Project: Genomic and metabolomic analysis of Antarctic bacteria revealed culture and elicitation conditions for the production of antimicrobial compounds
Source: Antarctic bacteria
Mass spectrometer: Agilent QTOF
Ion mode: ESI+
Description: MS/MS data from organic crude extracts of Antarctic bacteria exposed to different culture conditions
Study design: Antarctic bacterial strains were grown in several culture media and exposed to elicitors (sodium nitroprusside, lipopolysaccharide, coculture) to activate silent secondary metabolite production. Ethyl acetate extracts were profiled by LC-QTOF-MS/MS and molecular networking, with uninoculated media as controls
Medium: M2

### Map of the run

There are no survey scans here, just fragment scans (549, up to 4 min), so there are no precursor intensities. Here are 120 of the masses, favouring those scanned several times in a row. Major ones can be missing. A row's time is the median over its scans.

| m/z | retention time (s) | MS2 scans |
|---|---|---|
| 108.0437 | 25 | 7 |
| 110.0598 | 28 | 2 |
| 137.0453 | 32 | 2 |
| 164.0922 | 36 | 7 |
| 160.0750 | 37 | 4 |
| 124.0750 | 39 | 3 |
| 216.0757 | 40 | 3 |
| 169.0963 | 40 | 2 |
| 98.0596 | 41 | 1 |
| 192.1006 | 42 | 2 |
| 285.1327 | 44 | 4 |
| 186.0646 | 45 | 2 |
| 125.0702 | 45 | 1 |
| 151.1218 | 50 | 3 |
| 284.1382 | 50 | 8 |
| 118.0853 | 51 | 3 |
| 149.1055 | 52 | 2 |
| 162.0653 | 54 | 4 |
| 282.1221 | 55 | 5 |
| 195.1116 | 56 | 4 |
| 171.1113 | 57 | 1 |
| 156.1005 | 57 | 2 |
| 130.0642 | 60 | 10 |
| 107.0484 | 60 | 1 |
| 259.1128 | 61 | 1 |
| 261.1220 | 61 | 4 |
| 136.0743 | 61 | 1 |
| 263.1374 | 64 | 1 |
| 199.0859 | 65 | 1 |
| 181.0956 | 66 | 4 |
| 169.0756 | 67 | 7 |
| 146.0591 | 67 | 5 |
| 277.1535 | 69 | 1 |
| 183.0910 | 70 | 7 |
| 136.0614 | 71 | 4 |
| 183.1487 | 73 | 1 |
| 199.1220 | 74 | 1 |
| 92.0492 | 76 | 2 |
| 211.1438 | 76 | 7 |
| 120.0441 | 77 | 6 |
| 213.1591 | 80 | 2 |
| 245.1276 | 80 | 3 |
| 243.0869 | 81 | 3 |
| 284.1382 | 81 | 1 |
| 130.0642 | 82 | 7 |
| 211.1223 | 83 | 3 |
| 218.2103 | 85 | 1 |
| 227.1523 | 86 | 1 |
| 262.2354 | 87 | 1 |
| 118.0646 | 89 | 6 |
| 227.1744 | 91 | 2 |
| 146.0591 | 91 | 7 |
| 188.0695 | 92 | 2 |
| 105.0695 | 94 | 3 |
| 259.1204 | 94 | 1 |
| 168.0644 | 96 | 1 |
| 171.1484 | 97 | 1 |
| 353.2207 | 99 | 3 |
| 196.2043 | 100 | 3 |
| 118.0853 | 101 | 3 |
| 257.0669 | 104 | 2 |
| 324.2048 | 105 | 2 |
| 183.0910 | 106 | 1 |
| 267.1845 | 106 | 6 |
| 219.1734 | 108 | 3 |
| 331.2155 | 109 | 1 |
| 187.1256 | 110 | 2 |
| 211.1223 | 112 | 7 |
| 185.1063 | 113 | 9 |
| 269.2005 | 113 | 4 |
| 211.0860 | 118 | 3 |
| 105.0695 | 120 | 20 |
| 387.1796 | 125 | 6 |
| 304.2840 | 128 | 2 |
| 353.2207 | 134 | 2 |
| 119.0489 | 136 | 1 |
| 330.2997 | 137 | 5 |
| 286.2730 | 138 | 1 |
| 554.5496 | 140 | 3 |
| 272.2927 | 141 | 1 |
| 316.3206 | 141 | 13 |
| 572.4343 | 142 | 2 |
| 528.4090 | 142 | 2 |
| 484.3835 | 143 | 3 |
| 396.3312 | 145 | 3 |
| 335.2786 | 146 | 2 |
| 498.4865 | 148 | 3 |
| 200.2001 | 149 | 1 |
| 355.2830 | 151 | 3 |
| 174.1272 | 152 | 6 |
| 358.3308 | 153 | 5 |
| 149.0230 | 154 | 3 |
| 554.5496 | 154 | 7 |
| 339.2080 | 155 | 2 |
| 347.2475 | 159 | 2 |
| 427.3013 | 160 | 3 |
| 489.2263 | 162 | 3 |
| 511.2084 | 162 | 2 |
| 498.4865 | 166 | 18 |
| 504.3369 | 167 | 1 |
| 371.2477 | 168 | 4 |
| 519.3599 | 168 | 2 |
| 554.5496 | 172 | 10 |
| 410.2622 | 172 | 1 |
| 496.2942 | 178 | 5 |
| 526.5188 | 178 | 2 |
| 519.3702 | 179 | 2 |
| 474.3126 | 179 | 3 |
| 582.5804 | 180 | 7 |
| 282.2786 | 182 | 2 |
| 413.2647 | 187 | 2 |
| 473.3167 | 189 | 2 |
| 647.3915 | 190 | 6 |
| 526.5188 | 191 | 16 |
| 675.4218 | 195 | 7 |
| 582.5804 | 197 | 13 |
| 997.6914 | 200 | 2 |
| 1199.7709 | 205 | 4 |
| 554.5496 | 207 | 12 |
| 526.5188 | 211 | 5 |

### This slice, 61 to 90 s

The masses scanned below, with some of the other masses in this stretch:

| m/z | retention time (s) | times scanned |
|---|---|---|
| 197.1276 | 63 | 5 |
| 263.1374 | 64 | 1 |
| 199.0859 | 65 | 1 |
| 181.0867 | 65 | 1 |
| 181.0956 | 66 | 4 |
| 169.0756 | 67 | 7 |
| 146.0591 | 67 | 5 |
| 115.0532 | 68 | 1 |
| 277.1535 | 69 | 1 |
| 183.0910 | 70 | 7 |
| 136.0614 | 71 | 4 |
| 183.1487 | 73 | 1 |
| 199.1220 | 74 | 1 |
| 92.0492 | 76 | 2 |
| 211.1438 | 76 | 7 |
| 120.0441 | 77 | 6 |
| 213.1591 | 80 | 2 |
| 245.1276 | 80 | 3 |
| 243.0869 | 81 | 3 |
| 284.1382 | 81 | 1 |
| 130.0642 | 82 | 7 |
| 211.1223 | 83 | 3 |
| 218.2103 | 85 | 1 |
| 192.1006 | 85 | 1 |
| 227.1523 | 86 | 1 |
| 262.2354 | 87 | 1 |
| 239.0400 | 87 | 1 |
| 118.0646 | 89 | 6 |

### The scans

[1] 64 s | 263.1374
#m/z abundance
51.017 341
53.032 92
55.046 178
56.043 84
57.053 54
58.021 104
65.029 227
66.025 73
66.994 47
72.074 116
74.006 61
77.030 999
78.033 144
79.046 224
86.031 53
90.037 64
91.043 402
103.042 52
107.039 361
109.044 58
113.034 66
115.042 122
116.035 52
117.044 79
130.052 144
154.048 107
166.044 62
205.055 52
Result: Ion formula C14H19N2O3+; adduct and structure open. This scan alone may not settle the call. Some main peaks are unassigned, so the spectrum may be mixed.

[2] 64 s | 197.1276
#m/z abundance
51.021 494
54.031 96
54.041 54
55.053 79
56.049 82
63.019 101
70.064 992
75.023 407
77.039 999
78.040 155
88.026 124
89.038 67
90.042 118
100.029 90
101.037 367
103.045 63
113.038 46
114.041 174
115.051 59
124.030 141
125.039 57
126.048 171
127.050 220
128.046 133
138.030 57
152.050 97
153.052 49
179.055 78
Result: Likely formula C10H16N2O2 ([M+H]+, ion C10H17N2O2+). (p = 0.72).
Peaks: 127.050 C5H7N2O2+ (C5H10 lost); 115.051 C4H7N2O2+ (C6H10 lost); 101.037 C8H5+; 89.038 C7H5+; 77.039 C6H5+ (C4H12N2O2 lost); 70.064 C4H8N+ (C6H9NO2 lost); 56.049 C3H6N+ (C7H11NO2 lost); 55.053 C4H7+ (C6H10N2O2 lost); 51.021 C4H3+ (C6H14N2O2 lost)

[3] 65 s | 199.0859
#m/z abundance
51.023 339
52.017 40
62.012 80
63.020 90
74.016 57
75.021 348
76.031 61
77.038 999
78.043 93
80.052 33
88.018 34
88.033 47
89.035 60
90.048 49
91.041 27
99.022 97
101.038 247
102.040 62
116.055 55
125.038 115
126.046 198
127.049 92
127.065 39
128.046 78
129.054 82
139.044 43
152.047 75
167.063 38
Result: Likely formula C12H10N2O ([M+H]+, ion C12H11N2O+). (p = 0.97).
Peaks: 101.038 C8H5+ (C4H6N2O lost); 77.038 C6H5+ (C6H6N2O lost); 51.023 C4H3+ (C8H8N2O lost)

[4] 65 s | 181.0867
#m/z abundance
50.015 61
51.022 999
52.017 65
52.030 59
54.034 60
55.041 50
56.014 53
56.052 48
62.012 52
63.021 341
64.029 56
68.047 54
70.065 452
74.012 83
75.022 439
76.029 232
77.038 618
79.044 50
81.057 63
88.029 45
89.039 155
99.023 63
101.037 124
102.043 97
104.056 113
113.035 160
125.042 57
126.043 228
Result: By mass alone: 89.039 C7H5+, 77.038 C6H5+, 70.065 C4H8N+. Commonly read as 70.065 (proline immonium), though other structures fit.

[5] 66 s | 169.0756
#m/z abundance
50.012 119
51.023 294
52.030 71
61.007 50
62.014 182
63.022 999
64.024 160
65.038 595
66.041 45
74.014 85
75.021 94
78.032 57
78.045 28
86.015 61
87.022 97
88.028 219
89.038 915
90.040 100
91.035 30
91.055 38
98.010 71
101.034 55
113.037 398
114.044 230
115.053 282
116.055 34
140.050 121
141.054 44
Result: Tentatively Norharman, c1ccc2c(c1)[nH]c1cnccc12 (C11H8N2, [M+H]+). (p = 0.53).
Ranked candidates for C11H8N2 [M+H]+: 0.53 Norharman, c1ccc2c(c1)[nH]c1cnccc12; 0.04 C1=Cc2c[nH]c3cccc(c23)C=N1; 0.43 not listed
Peaks: 140.050 C10H6N+ (CH3N lost); 115.053 C9H7+ (C2H2N2 lost); 113.037 C9H5+ (C2H4N2 lost); 89.038 C7H5+ (C4H4N2 lost); 78.032 C5H4N+ (C6H5N lost); 65.038 C5H5+ (C6H4N2 lost); 63.022 C5H3+ (C6H6N2 lost); 51.023 C4H3+ (C7H6N2 lost)

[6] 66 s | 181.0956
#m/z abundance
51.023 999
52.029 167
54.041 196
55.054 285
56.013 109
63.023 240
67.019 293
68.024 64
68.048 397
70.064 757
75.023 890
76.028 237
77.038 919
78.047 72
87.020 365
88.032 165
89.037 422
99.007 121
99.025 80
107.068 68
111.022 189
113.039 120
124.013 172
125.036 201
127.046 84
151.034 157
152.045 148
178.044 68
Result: Ion formula C9H13N2O2+; adduct and structure open. (p = 0.93).
Peaks: 125.036 C5H5N2O2+ (C4H8 lost); 87.020 C2H3N2O2+ (C7H10 lost); 77.038 C6H5+ (C3H8N2O2 lost); 70.064 C4H8N+ (C5H5NO2 lost); 68.048 C4H6N+ (C5H7NO2 lost); 67.019 C4H3O+ (C5H10N2O lost); 63.023 C5H3+ (C4H10N2O2 lost); 56.013 C2H2NO+ (C7H11NO lost); 55.054 C4H7+ (C5H6N2O2 lost); 51.023 C4H3+ (C5H10N2O2 lost)

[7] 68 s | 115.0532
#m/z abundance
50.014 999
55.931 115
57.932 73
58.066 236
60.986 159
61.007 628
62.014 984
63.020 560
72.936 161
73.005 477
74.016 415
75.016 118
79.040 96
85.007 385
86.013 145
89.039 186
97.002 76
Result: Tentative composition C9H7+. Possibly formed in the source. (p = 0.89).
Peaks: 89.039 C7H5+ (C2H2 lost)

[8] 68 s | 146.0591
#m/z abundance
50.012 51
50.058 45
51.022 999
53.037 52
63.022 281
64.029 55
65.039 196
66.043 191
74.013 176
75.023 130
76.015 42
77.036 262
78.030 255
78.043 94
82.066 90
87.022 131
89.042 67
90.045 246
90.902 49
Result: Ion formula C9H8NO+; adduct and structure open. (p = 1.00).
Peaks: 65.039 C5H5+ (C4H3NO lost); 63.022 C5H3+ (C4H5NO lost); 53.037 C4H5+ (C5H3NO lost); 51.022 C4H3+ (C5H5NO lost)

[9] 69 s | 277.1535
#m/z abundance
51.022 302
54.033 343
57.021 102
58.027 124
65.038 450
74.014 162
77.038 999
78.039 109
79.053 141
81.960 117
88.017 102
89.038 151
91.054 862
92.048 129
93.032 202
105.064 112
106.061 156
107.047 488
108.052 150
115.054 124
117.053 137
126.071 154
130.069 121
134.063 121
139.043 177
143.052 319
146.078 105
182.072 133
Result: Likely formula C15H20N2O3 ([M+H]+, ion C15H21N2O3+). (p = 0.90). Class: Carboxylic acids and derivatives. This scan alone may not settle the call.
Ranked candidates for C15H20N2O3 [M+H]+: 0.22 Cyclo(Tyr-Leu), CC(C)CC1NC(=O)C(Cc2ccc(O)cc2)NC1=O; 0.78 not listed
Peaks: 115.054 C9H7+ (C6H14N2O3 lost); 107.047 C7H7O+ (C8H14N2O2 lost); 93.032 C6H5O+ (C9H16N2O2 lost); 92.048 C6H6N+ (C9H15NO3 lost); 91.054 C7H7+ (C8H14N2O3 lost); 89.038 C7H5+ (C8H16N2O3 lost); 79.053 C6H7+ (C9H14N2O3 lost); 77.038 C6H5+; 65.038 C5H5+; 54.033 C3H4N+; 51.022 C4H3+

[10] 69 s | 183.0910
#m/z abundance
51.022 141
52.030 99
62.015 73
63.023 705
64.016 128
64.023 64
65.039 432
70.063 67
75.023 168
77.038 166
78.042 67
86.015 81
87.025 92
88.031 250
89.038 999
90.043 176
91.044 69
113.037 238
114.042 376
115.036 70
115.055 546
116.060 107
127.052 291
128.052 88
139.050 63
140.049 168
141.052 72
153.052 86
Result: Tentatively Harman, Cc1nccc2c1[nH]c1ccccc12 (C12H10N2, [M+H]+). (p = 0.53).
Ranked candidates for C12H10N2 [M+H]+: 0.53 Harman, Cc1nccc2c1[nH]c1ccccc12; 0.03 Marinoquinoline A, Cc1nc2ccccc2c2cc[nH]c12; 0.44 not listed
Peaks: 140.049 C10H6N+ (C2H5N lost); 115.055 C9H7+ (C3H4N2 lost); 113.037 C9H5+ (C3H6N2 lost); 89.038 C7H5+ (C5H6N2 lost); 77.038 C6H5+ (C6H6N2 lost); 65.039 C5H5+ (C7H6N2 lost); 63.023 C5H3+ (C7H8N2 lost); 51.022 C4H3+ (C8H8N2 lost)

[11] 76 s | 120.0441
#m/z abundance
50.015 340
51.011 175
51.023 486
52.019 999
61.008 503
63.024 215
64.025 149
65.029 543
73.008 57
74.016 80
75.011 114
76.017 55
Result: Likely formula C7H5NO ([M+H]+, ion C7H6NO+). (p = 0.98).
Ranked candidates for C7H5NO [M+H]+: 0.19 Benzoxazole, c1ccc2ocnc2c1; 0.05 3-(furan-2-yl)prop-2-enenitrile, N#CC=Cc1ccco1; 0.05 Anthranil, c1ccc2nocc2c1; 0.04 Phenyl isocyanate, O=C=Nc1ccccc1; 0.67 not listed
Peaks: 63.024 C5H3+ (C2H3NO lost); 52.019 C3H2N+ (C4H4O lost); 51.023 C4H3+ (C3H3NO lost)

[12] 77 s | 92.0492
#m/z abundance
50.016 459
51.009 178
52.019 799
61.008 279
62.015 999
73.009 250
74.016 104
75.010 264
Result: Likely formula C6H5N ([M+H]+, ion C6H6N+). (p = 0.92).
Peaks: 52.019 C3H2N+ (C3H4 lost)

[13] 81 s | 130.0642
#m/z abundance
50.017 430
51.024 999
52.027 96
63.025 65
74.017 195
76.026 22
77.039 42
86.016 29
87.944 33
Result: Neutral formula C9H7N ([M+H]+); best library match Quinoline, SMILES c1ccc2ncccc2c1. Compound class: Organoheterocyclic compounds / Quinolines and derivatives.
Peaks: 77.039 C6H5+ phenyl; 51.024 C4H3+ (C5H5N lost)

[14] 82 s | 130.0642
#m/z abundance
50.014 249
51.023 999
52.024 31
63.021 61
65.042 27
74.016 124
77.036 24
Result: Level 2: Quinoline | C9H7N | [M+H]+ | c1ccc2ncccc2c1. Compound class: Organoheterocyclic compounds > Quinolines and derivatives.
Peaks: 51.023 C4H3+ (C5H5N lost)

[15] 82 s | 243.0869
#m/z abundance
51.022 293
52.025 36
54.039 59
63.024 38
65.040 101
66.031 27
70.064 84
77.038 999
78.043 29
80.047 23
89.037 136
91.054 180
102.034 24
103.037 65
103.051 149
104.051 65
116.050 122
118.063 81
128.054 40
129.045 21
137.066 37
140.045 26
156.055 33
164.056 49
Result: C12H10N4O2, [M+H]+: lumichrome or an isomer (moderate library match). Cc1cc2nc3[nH]c(=O)[nH]c(=O)c3nc2cc1C. Compound class: Organoheterocyclic compounds / Pteridines and derivatives.
Peaks: 156.055 C9H6N3+ (C3H5NO2 lost); 129.045 C8H5N2+ (C4H6N2O2 lost); 118.063 C8H8N+ (C4H3N3O2 lost); 116.050 C8H6N+ (C4H5N3O2 lost); 104.051 C7H6N+ (C5H5N3O2 lost); 102.034 C7H4N+ (C5H7N3O2 lost); 91.054 C7H7+ (C5H4N4O2 lost); 89.037 C7H5+ (C5H6N4O2 lost); 77.038 C6H5+ (C6H6N4O2 lost); 65.040 C5H5+ (C7H6N4O2 lost); 63.024 C5H3+ (C7H8N4O2 lost); 51.022 C4H3+ (C8H8N4O2 lost)

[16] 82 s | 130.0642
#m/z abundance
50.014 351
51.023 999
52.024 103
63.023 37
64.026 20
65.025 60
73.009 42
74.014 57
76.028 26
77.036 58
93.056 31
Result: C9H7N, [M+H]+: Quinoline or an isomer (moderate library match). c1ccc2ncccc2c1. Belongs to Organoheterocyclic compounds / Quinolines and derivatives.
Peaks: 63.023 C5H3+ (C4H5N lost); 51.023 C4H3+ (C5H5N lost)

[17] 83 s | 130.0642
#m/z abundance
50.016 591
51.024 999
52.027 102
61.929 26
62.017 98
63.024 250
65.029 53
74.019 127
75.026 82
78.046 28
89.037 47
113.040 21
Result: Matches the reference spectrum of Quinoline. Formula C9H7N, ion [M+H]+, structure c1ccc2ncccc2c1. (Organoheterocyclic compounds / Quinolines and derivatives).
Peaks: 51.024 C4H3+ (C5H5N lost)

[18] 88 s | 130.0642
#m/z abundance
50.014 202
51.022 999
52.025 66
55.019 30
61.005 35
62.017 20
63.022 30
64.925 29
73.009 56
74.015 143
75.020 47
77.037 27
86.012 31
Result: Ion formula C9H8N+; adduct and structure open. (p = 0.99). Class: Quinolines and derivatives.
Peaks: 51.022 C4H3+ (C5H5N lost)

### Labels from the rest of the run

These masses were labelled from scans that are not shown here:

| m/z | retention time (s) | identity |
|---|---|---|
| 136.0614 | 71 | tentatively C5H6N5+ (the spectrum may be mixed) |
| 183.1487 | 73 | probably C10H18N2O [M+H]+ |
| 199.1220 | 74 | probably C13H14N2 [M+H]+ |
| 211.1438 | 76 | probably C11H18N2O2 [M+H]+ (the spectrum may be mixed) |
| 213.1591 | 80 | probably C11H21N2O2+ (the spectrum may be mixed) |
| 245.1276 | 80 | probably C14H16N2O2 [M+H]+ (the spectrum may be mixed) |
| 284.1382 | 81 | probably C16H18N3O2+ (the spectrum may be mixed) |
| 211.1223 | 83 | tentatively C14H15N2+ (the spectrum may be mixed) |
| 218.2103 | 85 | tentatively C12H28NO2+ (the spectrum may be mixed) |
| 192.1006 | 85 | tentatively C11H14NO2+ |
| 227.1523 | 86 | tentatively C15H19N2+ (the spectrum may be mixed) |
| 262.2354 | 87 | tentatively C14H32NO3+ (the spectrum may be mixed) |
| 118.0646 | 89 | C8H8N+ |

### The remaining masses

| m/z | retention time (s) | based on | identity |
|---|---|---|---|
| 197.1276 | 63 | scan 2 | probably C10H16N2O2 [M+H]+ |
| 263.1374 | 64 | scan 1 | probably C14H19N2O3+ (the spectrum may be mixed) |
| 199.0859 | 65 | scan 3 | probably C12H10N2O [M+H]+ |
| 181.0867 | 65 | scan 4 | unlabelled |
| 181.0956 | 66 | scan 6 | C9H13N2O2+ |
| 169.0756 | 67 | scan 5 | tentatively Norharman, C11H8N2 [M+H]+ |
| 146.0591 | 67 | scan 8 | C9H8NO+ |
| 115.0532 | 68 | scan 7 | tentatively C9H7+ |
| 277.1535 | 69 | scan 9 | probably C15H20N2O3 [M+H]+ |
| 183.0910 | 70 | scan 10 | tentatively Harman, C12H10N2 [M+H]+ |
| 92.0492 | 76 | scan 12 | probably C6H5N [M+H]+ |
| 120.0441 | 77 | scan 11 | probably C7H5NO [M+H]+ |
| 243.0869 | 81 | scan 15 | tentatively lumichrome or an isomer, C12H10N4O2 [M+H]+ |
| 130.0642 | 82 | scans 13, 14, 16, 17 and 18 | putatively Quinoline, C9H7N [M+H]+ |
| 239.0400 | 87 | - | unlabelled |